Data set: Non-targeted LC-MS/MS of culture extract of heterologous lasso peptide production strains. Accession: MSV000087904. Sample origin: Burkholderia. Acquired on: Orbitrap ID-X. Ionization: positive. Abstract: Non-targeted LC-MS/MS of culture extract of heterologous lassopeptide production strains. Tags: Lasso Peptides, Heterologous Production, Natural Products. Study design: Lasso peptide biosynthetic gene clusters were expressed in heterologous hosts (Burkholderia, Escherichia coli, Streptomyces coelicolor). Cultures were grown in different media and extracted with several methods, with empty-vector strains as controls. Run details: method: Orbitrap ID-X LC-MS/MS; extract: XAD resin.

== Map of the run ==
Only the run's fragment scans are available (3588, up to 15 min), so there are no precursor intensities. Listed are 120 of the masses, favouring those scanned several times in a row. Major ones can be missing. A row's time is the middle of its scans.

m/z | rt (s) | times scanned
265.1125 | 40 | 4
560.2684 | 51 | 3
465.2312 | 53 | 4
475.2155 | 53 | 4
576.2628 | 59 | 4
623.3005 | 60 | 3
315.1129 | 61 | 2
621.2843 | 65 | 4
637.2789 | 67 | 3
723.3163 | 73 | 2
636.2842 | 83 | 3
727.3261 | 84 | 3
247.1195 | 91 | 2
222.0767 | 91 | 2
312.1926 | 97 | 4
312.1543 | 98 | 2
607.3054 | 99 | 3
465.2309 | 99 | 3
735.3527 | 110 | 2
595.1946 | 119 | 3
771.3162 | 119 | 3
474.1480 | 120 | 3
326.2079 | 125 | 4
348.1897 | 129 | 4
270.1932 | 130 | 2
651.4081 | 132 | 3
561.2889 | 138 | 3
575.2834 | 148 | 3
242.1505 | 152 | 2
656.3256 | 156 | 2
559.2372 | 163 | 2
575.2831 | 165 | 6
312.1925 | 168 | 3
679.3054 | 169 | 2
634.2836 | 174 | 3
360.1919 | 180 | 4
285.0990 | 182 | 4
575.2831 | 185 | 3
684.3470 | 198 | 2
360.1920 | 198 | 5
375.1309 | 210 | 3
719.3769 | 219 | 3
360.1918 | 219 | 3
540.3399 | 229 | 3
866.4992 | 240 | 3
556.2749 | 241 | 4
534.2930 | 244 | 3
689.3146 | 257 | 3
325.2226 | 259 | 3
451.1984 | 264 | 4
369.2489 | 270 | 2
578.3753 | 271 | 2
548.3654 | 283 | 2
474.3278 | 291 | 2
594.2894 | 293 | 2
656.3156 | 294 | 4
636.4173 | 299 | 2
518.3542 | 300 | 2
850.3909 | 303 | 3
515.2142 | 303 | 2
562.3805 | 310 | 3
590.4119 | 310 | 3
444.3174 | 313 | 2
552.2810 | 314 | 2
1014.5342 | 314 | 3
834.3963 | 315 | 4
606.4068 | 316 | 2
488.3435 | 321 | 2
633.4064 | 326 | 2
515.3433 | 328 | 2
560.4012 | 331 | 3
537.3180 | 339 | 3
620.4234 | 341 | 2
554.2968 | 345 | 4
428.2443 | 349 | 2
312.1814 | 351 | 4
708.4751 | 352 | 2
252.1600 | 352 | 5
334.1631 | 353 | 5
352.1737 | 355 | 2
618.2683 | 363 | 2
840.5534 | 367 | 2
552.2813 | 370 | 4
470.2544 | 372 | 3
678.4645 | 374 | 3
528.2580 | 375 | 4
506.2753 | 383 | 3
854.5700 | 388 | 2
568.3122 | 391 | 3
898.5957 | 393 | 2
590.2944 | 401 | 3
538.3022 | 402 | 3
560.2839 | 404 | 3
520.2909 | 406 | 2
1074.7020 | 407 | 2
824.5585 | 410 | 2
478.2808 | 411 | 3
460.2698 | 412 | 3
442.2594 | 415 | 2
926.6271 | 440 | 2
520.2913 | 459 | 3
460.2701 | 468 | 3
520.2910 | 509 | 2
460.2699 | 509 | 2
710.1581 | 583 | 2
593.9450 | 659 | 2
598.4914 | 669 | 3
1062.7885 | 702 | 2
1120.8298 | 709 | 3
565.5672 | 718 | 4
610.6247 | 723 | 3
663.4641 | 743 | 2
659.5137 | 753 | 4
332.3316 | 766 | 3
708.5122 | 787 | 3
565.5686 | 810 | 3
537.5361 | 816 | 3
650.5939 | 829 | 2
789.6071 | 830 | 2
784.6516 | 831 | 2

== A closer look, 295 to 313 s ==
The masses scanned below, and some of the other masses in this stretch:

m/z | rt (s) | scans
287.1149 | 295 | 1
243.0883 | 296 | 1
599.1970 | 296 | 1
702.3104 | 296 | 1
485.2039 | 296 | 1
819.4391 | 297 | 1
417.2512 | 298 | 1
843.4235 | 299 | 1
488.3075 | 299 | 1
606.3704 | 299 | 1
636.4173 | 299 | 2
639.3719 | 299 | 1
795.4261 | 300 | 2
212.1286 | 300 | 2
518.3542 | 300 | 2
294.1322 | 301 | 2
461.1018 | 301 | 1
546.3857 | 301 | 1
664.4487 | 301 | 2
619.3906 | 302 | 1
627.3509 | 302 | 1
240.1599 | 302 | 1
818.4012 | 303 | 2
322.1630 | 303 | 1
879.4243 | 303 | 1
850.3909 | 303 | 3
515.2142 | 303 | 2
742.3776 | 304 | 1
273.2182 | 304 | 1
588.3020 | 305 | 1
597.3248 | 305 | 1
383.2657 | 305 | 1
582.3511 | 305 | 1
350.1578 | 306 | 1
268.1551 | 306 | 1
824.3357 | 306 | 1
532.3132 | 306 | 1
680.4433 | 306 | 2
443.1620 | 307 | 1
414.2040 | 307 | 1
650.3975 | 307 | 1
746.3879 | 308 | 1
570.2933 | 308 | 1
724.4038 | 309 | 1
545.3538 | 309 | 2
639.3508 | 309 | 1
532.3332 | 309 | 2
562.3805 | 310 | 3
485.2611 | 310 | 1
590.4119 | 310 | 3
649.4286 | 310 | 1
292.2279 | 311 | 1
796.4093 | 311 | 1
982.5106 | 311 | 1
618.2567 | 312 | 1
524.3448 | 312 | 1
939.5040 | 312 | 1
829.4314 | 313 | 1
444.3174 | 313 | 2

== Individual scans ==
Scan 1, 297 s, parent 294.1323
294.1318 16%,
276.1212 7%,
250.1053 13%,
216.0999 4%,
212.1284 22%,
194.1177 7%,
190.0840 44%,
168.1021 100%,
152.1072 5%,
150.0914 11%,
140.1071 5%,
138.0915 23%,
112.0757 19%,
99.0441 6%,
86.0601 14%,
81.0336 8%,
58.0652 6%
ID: Best ion formula, uncertain: C13H21NNaO5+. This ion alone may not settle the call.
Fragment ions: 58.0652: C3H8N+ | 81.0336: C5H5O+ | 86.0601: C4H8NO+ | 99.0441: C5H7O2+ loss of C8H14NNaO3 | 112.0757: C6H10NO+ loss of C7H11NaO4 | 138.0915: C8H12NO+ loss of C5H9NaO4 | 140.1071: C8H14NO+ loss of C5H7NaO4 | 150.0914: C9H12NO+ loss of C4H9NaO4 | 152.1072: C9H14NO+ loss of C4H7NaO4 | 168.1021: C9H14NO2+ loss of C4H7NaO3 | 190.0840: C9H13NNaO2+ loss of C4H8O3 | 194.1177: C11H16NO2+ loss of C2H5NaO3 | 212.1284: C11H18NO3+ loss of C2H3NaO2 | 216.0999: C11H15NNaO2+ loss of C2H6O3 | 250.1053: C11H17NNaO4+ loss of C2H4O | 276.1212: C13H19NNaO4+ loss of H2O | 294.1318: C13H21NNaO5+ precursor

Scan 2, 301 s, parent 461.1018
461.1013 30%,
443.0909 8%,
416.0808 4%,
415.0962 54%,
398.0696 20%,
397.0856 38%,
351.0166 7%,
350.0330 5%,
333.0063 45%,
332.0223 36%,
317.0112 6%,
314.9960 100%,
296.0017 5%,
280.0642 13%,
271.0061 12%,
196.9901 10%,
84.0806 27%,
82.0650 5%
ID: Mass differences fit CH2O2 to 415.0962, CH2O2 + H2O to 397.0856. Ranked ion formulas (unconfirmed): C21H21N2O8S+, score 0.58. Top candidate: [M+H]+ of C21H20N2O8S. If C21H21N2O8S+: fragment formulas: 443.0909 C21H19N2O7S+, 416.0808 C20H18NO7S+, 415.0962 C20H19N2O6S+, 398.0696 C20H16NO6S+, 397.0856 C20H17N2O5S+, 351.0166 C15H11O8S+, 350.0330 C15H12NO7S+, 333.0063 C15H9O7S+, 332.0223 C15H10NO6S+, 317.0112 C15H9O6S+, 280.0642 C13H14NO4S+, 196.9901 C8H5O4S+, 84.0806 C5H10N+, 82.0650 C5H8N+. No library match.

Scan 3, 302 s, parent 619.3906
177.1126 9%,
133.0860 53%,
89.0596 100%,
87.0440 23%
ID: Best ion formula, uncertain: C28H59O14+.
Fragment ions: 87.0440: C4H7O2+ | 89.0596: C4H9O2+ | 177.1126: C8H17O4+

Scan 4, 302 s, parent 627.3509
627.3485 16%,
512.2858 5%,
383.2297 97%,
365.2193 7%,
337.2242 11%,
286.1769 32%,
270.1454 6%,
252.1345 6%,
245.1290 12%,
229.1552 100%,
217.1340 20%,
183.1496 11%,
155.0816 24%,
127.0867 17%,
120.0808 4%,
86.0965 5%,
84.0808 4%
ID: Likely Isoleucine, L-prolyl-phenylalanyl-prolylglycyl-prolyl-, CCC(C)C(NC(=O)C1CCCN1C(=O)CNC(=O)C1CCCN1C(=O)C(Cc1ccccc1)NC(=O)C1CCCN1)C(=O)O or a close isomer (C32H46N6O7, [M+H]+). Likely class: Polypeptides.
Fragment ions: 84.0808: C5H10N+ | 86.0965: C5H12N+ | 120.0808: C8H10N+ | 127.0867: C6H11N2O+ | 155.0816: C7H11N2O2+ | 183.1496: C10H19N2O+ | 217.1340: C13H17N2O+ | 229.1552: C11H21N2O3+ | 245.1290: C14H17N2O2+ | 252.1345: C12H18N3O3+ | 270.1454: C12H20N3O4+ | 286.1769: C13H24N3O4+ | 337.2242: C17H29N4O3+ | 365.2193: C18H29N4O4+ | 383.2297: C18H31N4O5+ | 512.2858: C27H38N5O5+ loss of C5H9NO2 | 627.3485: C32H47N6O7+ precursor

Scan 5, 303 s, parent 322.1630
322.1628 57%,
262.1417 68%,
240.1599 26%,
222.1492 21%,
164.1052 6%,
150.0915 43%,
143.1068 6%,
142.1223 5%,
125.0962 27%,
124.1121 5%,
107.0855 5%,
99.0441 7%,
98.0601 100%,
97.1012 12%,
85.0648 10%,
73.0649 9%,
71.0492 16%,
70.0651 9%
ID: Best ion formula, uncertain: C15H25NNaO5+. This ion alone may not settle the call.
Fragment ions: 70.0651: C4H8N+ | 71.0492: C4H7O+ | 73.0649: C4H9O+ | 85.0648: C5H9O+ | 97.1012: C7H13+ | 98.0601: C5H8NO+ | 99.0441: C5H7O2+ | 107.0855: C8H11+ | 124.1121: C8H14N+ loss of C7H11NaO5 | 125.0962: C8H13O+ loss of C7H12NNaO4 | 142.1223: C8H16NO+ loss of C7H9NaO4 | 143.1068: C8H15O2+ loss of C7H10NNaO3 | 150.0915: C9H12NO+ loss of C6H13NaO4 | 164.1052: C8H15NNaO+ loss of C7H10O4 | 222.1492: C13H20NO2+ loss of C2H5NaO3 | 240.1599: C13H22NO3+ loss of C2H3NaO2 | 262.1417: C13H21NNaO3+ loss of C2H4O2 | 322.1628: C15H25NNaO5+ precursor

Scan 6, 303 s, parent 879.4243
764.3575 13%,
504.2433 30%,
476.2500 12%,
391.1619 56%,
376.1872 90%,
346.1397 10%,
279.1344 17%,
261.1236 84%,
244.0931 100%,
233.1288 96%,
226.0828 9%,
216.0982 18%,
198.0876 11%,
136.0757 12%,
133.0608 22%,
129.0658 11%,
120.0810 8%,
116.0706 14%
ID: C43H59N8O12+; most likely C43H58N8O12 as [M+H]+. No structure assigned.
Fragment ions: 116.0706: C5H10NO2+ | 120.0810: C8H10N+ | 129.0658: C5H9N2O2+ | 133.0608: C4H9N2O3+ | 136.0757: C8H10NO+ | 198.0876: C8H12N3O3+ | 216.0982: C8H14N3O4+ | 233.1288: C13H17N2O2+ | 244.0931: C9H14N3O5+ | 261.1236: C14H17N2O3+ | 346.1397: C17H20N3O5+ | 504.2433: C23H38NO11+

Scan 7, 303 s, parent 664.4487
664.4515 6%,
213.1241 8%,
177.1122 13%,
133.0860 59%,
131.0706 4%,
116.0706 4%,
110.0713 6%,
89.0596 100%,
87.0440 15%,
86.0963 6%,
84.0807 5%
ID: C30H66NO14+; most likely C30H62O14 as [M+NH4]+. No structure assigned.
Fragment ions: 87.0440: C4H7O2+ | 89.0596: C4H9O2+ | 131.0706: C6H11O3+ | 177.1122: C8H17O4+ | 664.4515: C30H66NO14+ precursor

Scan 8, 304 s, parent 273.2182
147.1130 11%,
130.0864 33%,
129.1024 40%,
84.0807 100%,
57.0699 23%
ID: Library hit: Lys-C8:0; C14H28N2O3; [M+H]+; CCCCCCCC(=O)NC(CCCCN)C(=O)O.
Fragment ions: 57.0699: C4H9+ | 84.0807: C5H10N+ loss of C9H19NO3 | 129.1024: C6H13N2O+ loss of C8H16O2 | 130.0864: C6H12NO2+ loss of C8H17NO | 147.1130: C6H15N2O2+ loss of C8H14O

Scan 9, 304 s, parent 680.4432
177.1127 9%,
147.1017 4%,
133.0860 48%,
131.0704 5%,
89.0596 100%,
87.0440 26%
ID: Tentatively OCCOCCOCCOCCOCCOCCOCCCCOCCOCCOCCOCCOCCOCCOCCO or a related isomer (C30H62O15, [M+NH4]+). Likely class: Organooxygen compounds.
Fragment ions: 87.0440: C4H7O2+ | 89.0596: C4H9O2+ | 131.0704: C6H11O3+ | 147.1017: C7H15O3+ | 177.1127: C8H17O4+

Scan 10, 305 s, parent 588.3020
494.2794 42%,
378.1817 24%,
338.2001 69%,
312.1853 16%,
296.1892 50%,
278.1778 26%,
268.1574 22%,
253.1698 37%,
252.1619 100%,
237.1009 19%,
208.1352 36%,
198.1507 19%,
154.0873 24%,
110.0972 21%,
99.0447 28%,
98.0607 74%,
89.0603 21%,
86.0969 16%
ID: Small ions: 89.0603 C4H9O2+, 86.0969 C5H12N+. Often a marker: 89.0603 (polyethylene glycol unit), 86.0969 (leucine or isoleucine immonium); isomers are possible. Formula: undetermined. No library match.

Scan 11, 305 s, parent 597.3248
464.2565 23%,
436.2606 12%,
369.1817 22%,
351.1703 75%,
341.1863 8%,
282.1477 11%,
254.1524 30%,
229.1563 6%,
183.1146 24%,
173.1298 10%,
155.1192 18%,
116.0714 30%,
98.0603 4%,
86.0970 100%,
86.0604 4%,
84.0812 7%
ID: Small ions: 86.0970 C5H12N+, 84.0812 C5H10N+. Often a marker: 86.0970 (leucine or isoleucine immonium); isomers are possible. Formula: undetermined. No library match.

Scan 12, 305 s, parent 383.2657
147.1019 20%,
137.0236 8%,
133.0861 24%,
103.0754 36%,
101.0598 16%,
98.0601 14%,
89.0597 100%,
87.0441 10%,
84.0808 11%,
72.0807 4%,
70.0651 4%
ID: Small ions: 147.1019 C7H15O3+, 103.0754 C5H11O2+, 101.0598 C5H9O2+, 98.0601 C5H8NO+, 89.0597 C4H9O2+, 87.0441 C4H7O2+, 84.0808 C5H10N+. Often a marker: 89.0597 (polyethylene glycol unit); isomers are possible. Ranked ion formulas (unconfirmed): C19H35N4O4+, score 0.34. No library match.

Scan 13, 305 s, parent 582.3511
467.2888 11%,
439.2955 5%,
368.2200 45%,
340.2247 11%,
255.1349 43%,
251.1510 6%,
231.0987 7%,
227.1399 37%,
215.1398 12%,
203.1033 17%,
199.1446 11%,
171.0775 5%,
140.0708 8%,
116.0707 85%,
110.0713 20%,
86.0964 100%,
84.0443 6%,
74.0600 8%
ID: C28H48N5O8+; most likely C28H47N5O8 as [M+H]+. No structure assigned. Likely class: Carboxylic acids and derivatives.
Fragment ions: 74.0600: C3H8NO+ | 84.0443: C4H6NO+ | 86.0964: C5H12N+ | 110.0713: C5H8N3+ | 116.0707: C5H10NO2+ | 140.0708: C7H10NO2+ | 199.1446: C10H19N2O2+ | 203.1033: C8H15N2O4+ | 215.1398: C10H19N2O3+ | 227.1399: C11H19N2O3+ | 251.1510: C12H19N4O2+ | 255.1349: C12H19N2O4+ | 368.2200: C20H32O6+• | 439.2955: C27H39N2O3+

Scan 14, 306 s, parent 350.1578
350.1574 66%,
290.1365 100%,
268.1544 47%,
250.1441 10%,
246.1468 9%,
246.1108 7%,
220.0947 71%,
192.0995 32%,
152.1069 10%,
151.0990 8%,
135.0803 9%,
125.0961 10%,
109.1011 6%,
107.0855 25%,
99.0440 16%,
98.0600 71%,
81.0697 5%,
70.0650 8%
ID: Best ion formula, uncertain: C16H25NNaO6+.
Fragment ions: 70.0650: C4H8N+ | 81.0697: C6H9+ | 98.0600: C5H8NO+ | 99.0440: C5H7O2+ | 107.0855: C8H11+ | 109.1011: C8H13+ | 125.0961: C8H13O+ | 135.0803: C9H11O+ | 152.1069: C9H14NO+ loss of C7H11NaO5 | 192.0995: C9H15NNaO2+ loss of C7H10O4 | 220.0947: C10H15NNaO3+ loss of C6H10O3 | 246.1108: C12H17NNaO3+ loss of C4H8O3 | 246.1468: C13H21NNaO2+ loss of C3H4O4 | 250.1441: C14H20NO3+ loss of C2H5NaO3 | 268.1544: C14H22NO4+ loss of C2H3NaO2 | 290.1365: C14H21NNaO4+ loss of C2H4O2 | 350.1574: C16H25NNaO6+ precursor
Chance of each structure for C16H25NO6 [M+Na]+: CC(=O)OC(C)C=CC(=O)NC1CC(C)C(CC(=O)O)OC1C (in silico) 0.08 | CC(=O)OCC=C(C)C(=O)NC1OC(CC(=O)O)C(C)CC1C (in silico) 0.03 | not listed 0.89

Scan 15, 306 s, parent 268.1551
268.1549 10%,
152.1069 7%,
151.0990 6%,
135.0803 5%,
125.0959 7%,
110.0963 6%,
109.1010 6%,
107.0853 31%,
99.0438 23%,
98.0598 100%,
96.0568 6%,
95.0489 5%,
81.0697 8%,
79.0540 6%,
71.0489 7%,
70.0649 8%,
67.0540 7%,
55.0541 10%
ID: Composition C14H22NO4+; not identified further.
Fragment ions: 55.0541: C4H7+ | 67.0540: C5H7+ | 70.0649: C4H8N+ loss of C10H14O4 | 71.0489: C4H7O+ loss of C10H15NO3 | 79.0540: C6H7+ loss of C8H15NO4 | 81.0697: C6H9+ loss of C8H13NO4 | 95.0489: C6H7O+ loss of C8H15NO3 | 98.0598: C5H8NO+ loss of C9H14O3 | 99.0438: C5H7O2+ loss of C9H15NO2 | 107.0853: C8H11+ loss of C6H11NO4 | 109.1010: C8H13+ loss of C6H9NO4 | 110.0963: C7H12N+ loss of C7H10O4 | 125.0959: C8H13O+ loss of C6H9NO3 | 135.0803: C9H11O+ loss of C5H11NO3 | 152.1069: C9H14NO+ loss of C5H8O3 | 268.1549: C14H22NO4+ precursor

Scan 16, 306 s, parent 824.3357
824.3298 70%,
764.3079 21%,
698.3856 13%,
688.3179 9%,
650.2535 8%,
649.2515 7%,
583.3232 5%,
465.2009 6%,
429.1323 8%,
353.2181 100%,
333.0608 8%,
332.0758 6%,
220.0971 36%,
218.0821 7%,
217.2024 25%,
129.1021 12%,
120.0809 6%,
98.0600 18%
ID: Small ions: 129.1021 C6H13N2O+, 120.0809 C8H10N+, 98.0600 C5H8NO+. Formula: undetermined. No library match.

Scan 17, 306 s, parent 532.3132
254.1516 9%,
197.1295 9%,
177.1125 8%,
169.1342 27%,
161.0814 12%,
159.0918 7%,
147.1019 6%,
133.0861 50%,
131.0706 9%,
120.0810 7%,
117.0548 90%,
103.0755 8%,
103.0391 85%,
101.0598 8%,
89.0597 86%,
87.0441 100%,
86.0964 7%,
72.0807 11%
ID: Small ions: 169.1342 C9H17N2O+, 159.0918 C10H11N2+, 147.1019 C7H15O3+, 131.0706 C6H11O3+, 120.0810 C8H10N+, 117.0548 C5H9O3+, 103.0755 C5H11O2+, 103.0391 C4H7O3+, 101.0598 C5H9O2+, 89.0597 C4H9O2+, 87.0441 C4H7O2+, 86.0964 C5H12N+, 72.0807 C4H10N+. Often a marker: 89.0597 (polyethylene glycol unit); isomers are possible. Formula: undetermined. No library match.

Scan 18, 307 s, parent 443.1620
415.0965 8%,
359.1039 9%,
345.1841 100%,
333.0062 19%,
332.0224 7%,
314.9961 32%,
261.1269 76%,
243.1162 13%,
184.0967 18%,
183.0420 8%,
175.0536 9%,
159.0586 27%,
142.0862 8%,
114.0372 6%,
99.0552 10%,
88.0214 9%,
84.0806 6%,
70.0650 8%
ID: C16H32N2O8PS+; most likely C16H31N2O8PS as [M+H]+. No structure assigned.
Fragment ions: 70.0650: C4H8N+ | 84.0806: C5H10N+ | 88.0214: C3H6NS+ | 99.0552: C4H7N2O+ | 114.0372: C5H8NS+ | 142.0862: C7H12NO2+ | 159.0586: C6H11N2OS+ | 183.0420: C5H12O5P+ | 184.0967: C9H14NO3+ | 243.1162: C11H19N2O2S+ | 261.1269: C11H21N2O3S+ loss of C5H11O5P | 345.1841: C16H29N2O4S+ loss of H3PO4 | 359.1039: C11H24N2O7PS+ loss of C5H8O

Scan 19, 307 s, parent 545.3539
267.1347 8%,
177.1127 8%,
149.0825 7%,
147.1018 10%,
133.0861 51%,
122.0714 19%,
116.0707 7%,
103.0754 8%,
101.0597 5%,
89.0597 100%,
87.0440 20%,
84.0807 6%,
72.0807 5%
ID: Composition C25H53O12+; not identified further. Likely class: Organooxygen compounds.
Fragment ions: 87.0440: C4H7O2+ | 89.0597: C4H9O2+ | 101.0597: C5H9O2+ | 103.0754: C5H11O2+ | 147.1018: C7H15O3+ | 177.1127: C8H17O4+

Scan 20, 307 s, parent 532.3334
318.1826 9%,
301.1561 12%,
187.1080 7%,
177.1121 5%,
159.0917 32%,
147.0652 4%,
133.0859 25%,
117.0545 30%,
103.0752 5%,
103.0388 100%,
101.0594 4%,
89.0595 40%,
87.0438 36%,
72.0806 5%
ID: C23H50NO12+; most likely C23H46O12 as [M+NH4]+. No structure assigned.
Fragment ions: 87.0438: C4H7O2+ | 89.0595: C4H9O2+ | 101.0594: C5H9O2+ | 103.0388: C4H7O3+ | 103.0752: C5H11O2+ | 117.0545: C5H9O3+ | 147.0652: C6H11O4+ | 177.1121: C8H17O4+

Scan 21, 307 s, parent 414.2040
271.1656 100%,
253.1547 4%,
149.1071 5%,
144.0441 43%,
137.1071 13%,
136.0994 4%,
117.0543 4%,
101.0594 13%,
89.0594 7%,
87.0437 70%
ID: C22H28N3O5+; most likely C22H27N3O5 as [M+H]+. No structure assigned.
Fragment ions: 87.0437: C4H7O2+ | 101.0594: C5H9O2+ | 117.0543: C5H9O3+ | 137.1071: C8H13N2+ | 144.0441: C9H6NO+ | 149.1071: C9H13N2+ | 253.1547: C13H21N2O3+ loss of C9H7NO2 | 271.1656: C13H23N2O4+ loss of C9H5NO

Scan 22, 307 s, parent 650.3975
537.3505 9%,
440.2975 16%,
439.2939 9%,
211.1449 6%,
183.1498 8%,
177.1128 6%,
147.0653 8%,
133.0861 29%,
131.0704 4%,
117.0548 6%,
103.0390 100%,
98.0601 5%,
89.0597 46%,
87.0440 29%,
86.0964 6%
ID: C28H60NO15+; most likely C28H56O15 as [M+NH4]+. No structure assigned.
Fragment ions: 87.0440: C4H7O2+ | 89.0597: C4H9O2+ | 103.0390: C4H7O3+ | 117.0548: C5H9O3+ | 131.0704: C6H11O3+ | 147.0653: C6H11O4+ | 177.1128: C8H17O4+
Chance of each structure for C28H56O15 [M+NH4]+: CCOC(=O)COCCOCCOCCOCCOCCOCCOCCOCCOCCOCCOCCOCCO (in silico) 0.06 | COC(=O)CCOCCOCCOCCOCCOCCOCCOCCOCCOCCOCCOCCOCCO 0.04 | not listed 0.90

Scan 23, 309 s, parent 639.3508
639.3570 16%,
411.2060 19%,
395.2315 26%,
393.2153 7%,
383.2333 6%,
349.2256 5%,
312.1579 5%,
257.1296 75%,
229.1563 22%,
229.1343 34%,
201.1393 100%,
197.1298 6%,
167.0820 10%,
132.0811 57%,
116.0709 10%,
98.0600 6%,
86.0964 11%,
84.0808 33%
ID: C33H47N6O7+; most likely C33H46N6O7 as [M+H]+. No structure assigned.
Fragment ions: 84.0808: C5H10N+ | 86.0964: C5H12N+ | 98.0600: C5H8NO+ | 116.0709: C5H10NO2+ | 132.0811: C9H10N+ | 167.0820: C8H11N2O2+ | 201.1393: C13H17N2+ | 229.1343: C14H17N2O+ | 383.2333: C23H31N2O3+ | 639.3570: C33H47N6O7+ precursor

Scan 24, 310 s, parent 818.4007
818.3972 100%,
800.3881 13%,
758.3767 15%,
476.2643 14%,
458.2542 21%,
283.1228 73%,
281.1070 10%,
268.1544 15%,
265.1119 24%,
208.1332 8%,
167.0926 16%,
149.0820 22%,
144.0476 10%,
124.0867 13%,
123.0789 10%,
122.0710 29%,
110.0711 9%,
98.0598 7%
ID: Mass differences fit H2O to 800.3881, C2H4O2 to 758.3767. Small ions: 167.0926 C7H11N4O+, 149.0820 C7H9N4+, 124.0867 C6H10N3+, 122.0710 C6H8N3+, 110.0711 C5H8N3+, 98.0598 C5H8NO+. Formula: undetermined. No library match.

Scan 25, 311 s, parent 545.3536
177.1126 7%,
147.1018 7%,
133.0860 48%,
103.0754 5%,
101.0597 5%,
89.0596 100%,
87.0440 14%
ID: Composition C25H53O12+; not identified further. Likely class: Organooxygen compounds.
Fragment ions: 87.0440: C4H7O2+ | 89.0596: C4H9O2+ | 101.0597: C5H9O2+ | 103.0754: C5H11O2+ | 147.1018: C7H15O3+ | 177.1126: C8H17O4+

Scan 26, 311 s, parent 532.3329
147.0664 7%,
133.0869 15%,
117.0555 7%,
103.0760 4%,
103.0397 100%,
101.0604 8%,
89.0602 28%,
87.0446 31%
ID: C23H50NO12+; most likely C23H46O12 as [M+NH4]+. No structure assigned. Likely class: Carboxylic acids and derivatives.
Fragment ions: 87.0446: C4H7O2+ | 89.0602: C4H9O2+ | 101.0604: C5H9O2+ | 103.0397: C4H7O3+ | 103.0760: C5H11O2+ | 117.0555: C5H9O3+

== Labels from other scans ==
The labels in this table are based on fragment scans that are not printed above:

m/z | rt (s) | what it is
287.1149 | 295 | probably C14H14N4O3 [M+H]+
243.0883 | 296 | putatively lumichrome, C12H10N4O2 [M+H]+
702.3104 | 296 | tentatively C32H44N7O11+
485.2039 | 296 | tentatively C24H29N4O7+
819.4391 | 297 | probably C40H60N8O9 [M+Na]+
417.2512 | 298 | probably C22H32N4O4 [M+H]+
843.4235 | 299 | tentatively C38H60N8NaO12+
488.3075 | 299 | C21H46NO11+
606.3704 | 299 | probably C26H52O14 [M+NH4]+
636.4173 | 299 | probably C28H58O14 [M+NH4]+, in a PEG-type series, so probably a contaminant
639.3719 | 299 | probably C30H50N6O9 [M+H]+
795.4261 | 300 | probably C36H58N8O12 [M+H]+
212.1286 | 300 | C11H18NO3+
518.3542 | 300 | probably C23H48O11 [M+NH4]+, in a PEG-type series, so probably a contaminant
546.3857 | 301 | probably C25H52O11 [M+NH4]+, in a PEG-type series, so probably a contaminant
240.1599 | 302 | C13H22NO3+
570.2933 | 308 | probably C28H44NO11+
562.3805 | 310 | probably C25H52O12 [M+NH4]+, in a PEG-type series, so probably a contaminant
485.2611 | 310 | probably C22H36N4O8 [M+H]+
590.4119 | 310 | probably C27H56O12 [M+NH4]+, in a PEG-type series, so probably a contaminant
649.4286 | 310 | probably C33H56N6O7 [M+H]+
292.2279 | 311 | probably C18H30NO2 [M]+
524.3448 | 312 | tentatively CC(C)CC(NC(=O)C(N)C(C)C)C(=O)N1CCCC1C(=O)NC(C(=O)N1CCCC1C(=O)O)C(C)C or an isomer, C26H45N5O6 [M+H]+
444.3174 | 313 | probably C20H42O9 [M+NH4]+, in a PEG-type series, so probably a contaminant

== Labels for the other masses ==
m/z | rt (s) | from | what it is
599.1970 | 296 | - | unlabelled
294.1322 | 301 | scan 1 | tentatively C13H21NNaO5+
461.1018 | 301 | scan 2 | unlabelled
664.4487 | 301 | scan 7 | probably C30H62O14 [M+NH4]+
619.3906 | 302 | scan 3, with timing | probably [M+H]+ of the molecule that gives 636.4173 (C28H58O14), in a PEG-type series, so probably a contaminant
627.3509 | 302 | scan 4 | likely Isoleucine, L-prolyl-phenylalanyl-prolylglycyl-prolyl- or an isomer, C32H46N6O7 [M+H]+
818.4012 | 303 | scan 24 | unlabelled
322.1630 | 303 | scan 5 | tentatively C15H25NNaO5+
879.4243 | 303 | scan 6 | probably C43H58N8O12 [M+H]+
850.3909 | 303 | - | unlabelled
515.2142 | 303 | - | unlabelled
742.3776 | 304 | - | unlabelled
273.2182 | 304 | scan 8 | putatively Lys-C8:0, C14H28N2O3 [M+H]+
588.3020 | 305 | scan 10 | unlabelled
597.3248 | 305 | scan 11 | unlabelled
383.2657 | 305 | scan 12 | unlabelled
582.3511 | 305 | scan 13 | probably C28H47N5O8 [M+H]+
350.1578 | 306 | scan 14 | tentatively C16H25NNaO6+
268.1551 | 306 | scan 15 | C14H22NO4+
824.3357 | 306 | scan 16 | unlabelled
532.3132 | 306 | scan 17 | unlabelled
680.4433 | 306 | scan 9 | tentatively OCCOCCOCCOCCOCCOCCOCCCCOCCOCCOCCOCCOCCOCCOCCO or an isomer, C30H62O15 [M+NH4]+, usually a lab contaminant
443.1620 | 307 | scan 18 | probably C16H31N2O8PS [M+H]+
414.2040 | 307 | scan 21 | probably C22H27N3O5 [M+H]+
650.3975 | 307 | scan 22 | probably C28H56O15 [M+NH4]+
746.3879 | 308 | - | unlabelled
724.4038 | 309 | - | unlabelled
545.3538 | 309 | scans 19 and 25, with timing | probably [M+H]+ of the molecule that gives 562.3805 (C25H52O12), in a PEG-type series, so probably a contaminant
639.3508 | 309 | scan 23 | probably C33H46N6O7 [M+H]+
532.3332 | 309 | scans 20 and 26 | probably C23H46O12 [M+NH4]+
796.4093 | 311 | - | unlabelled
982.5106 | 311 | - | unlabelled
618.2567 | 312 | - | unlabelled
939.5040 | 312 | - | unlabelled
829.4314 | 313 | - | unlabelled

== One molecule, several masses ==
- At 299 s, 2 masses probably come from one molecule, C28H58O14, in a PEG-type series, so probably a contaminant: 636.4173 [M+NH4]+ and 619.3906 [M+H]+.
- At 310 s, 2 masses probably come from one molecule, C25H52O12, in a PEG-type series, so probably a contaminant: 562.3805 [M+NH4]+ and 545.3538 [M+H]+.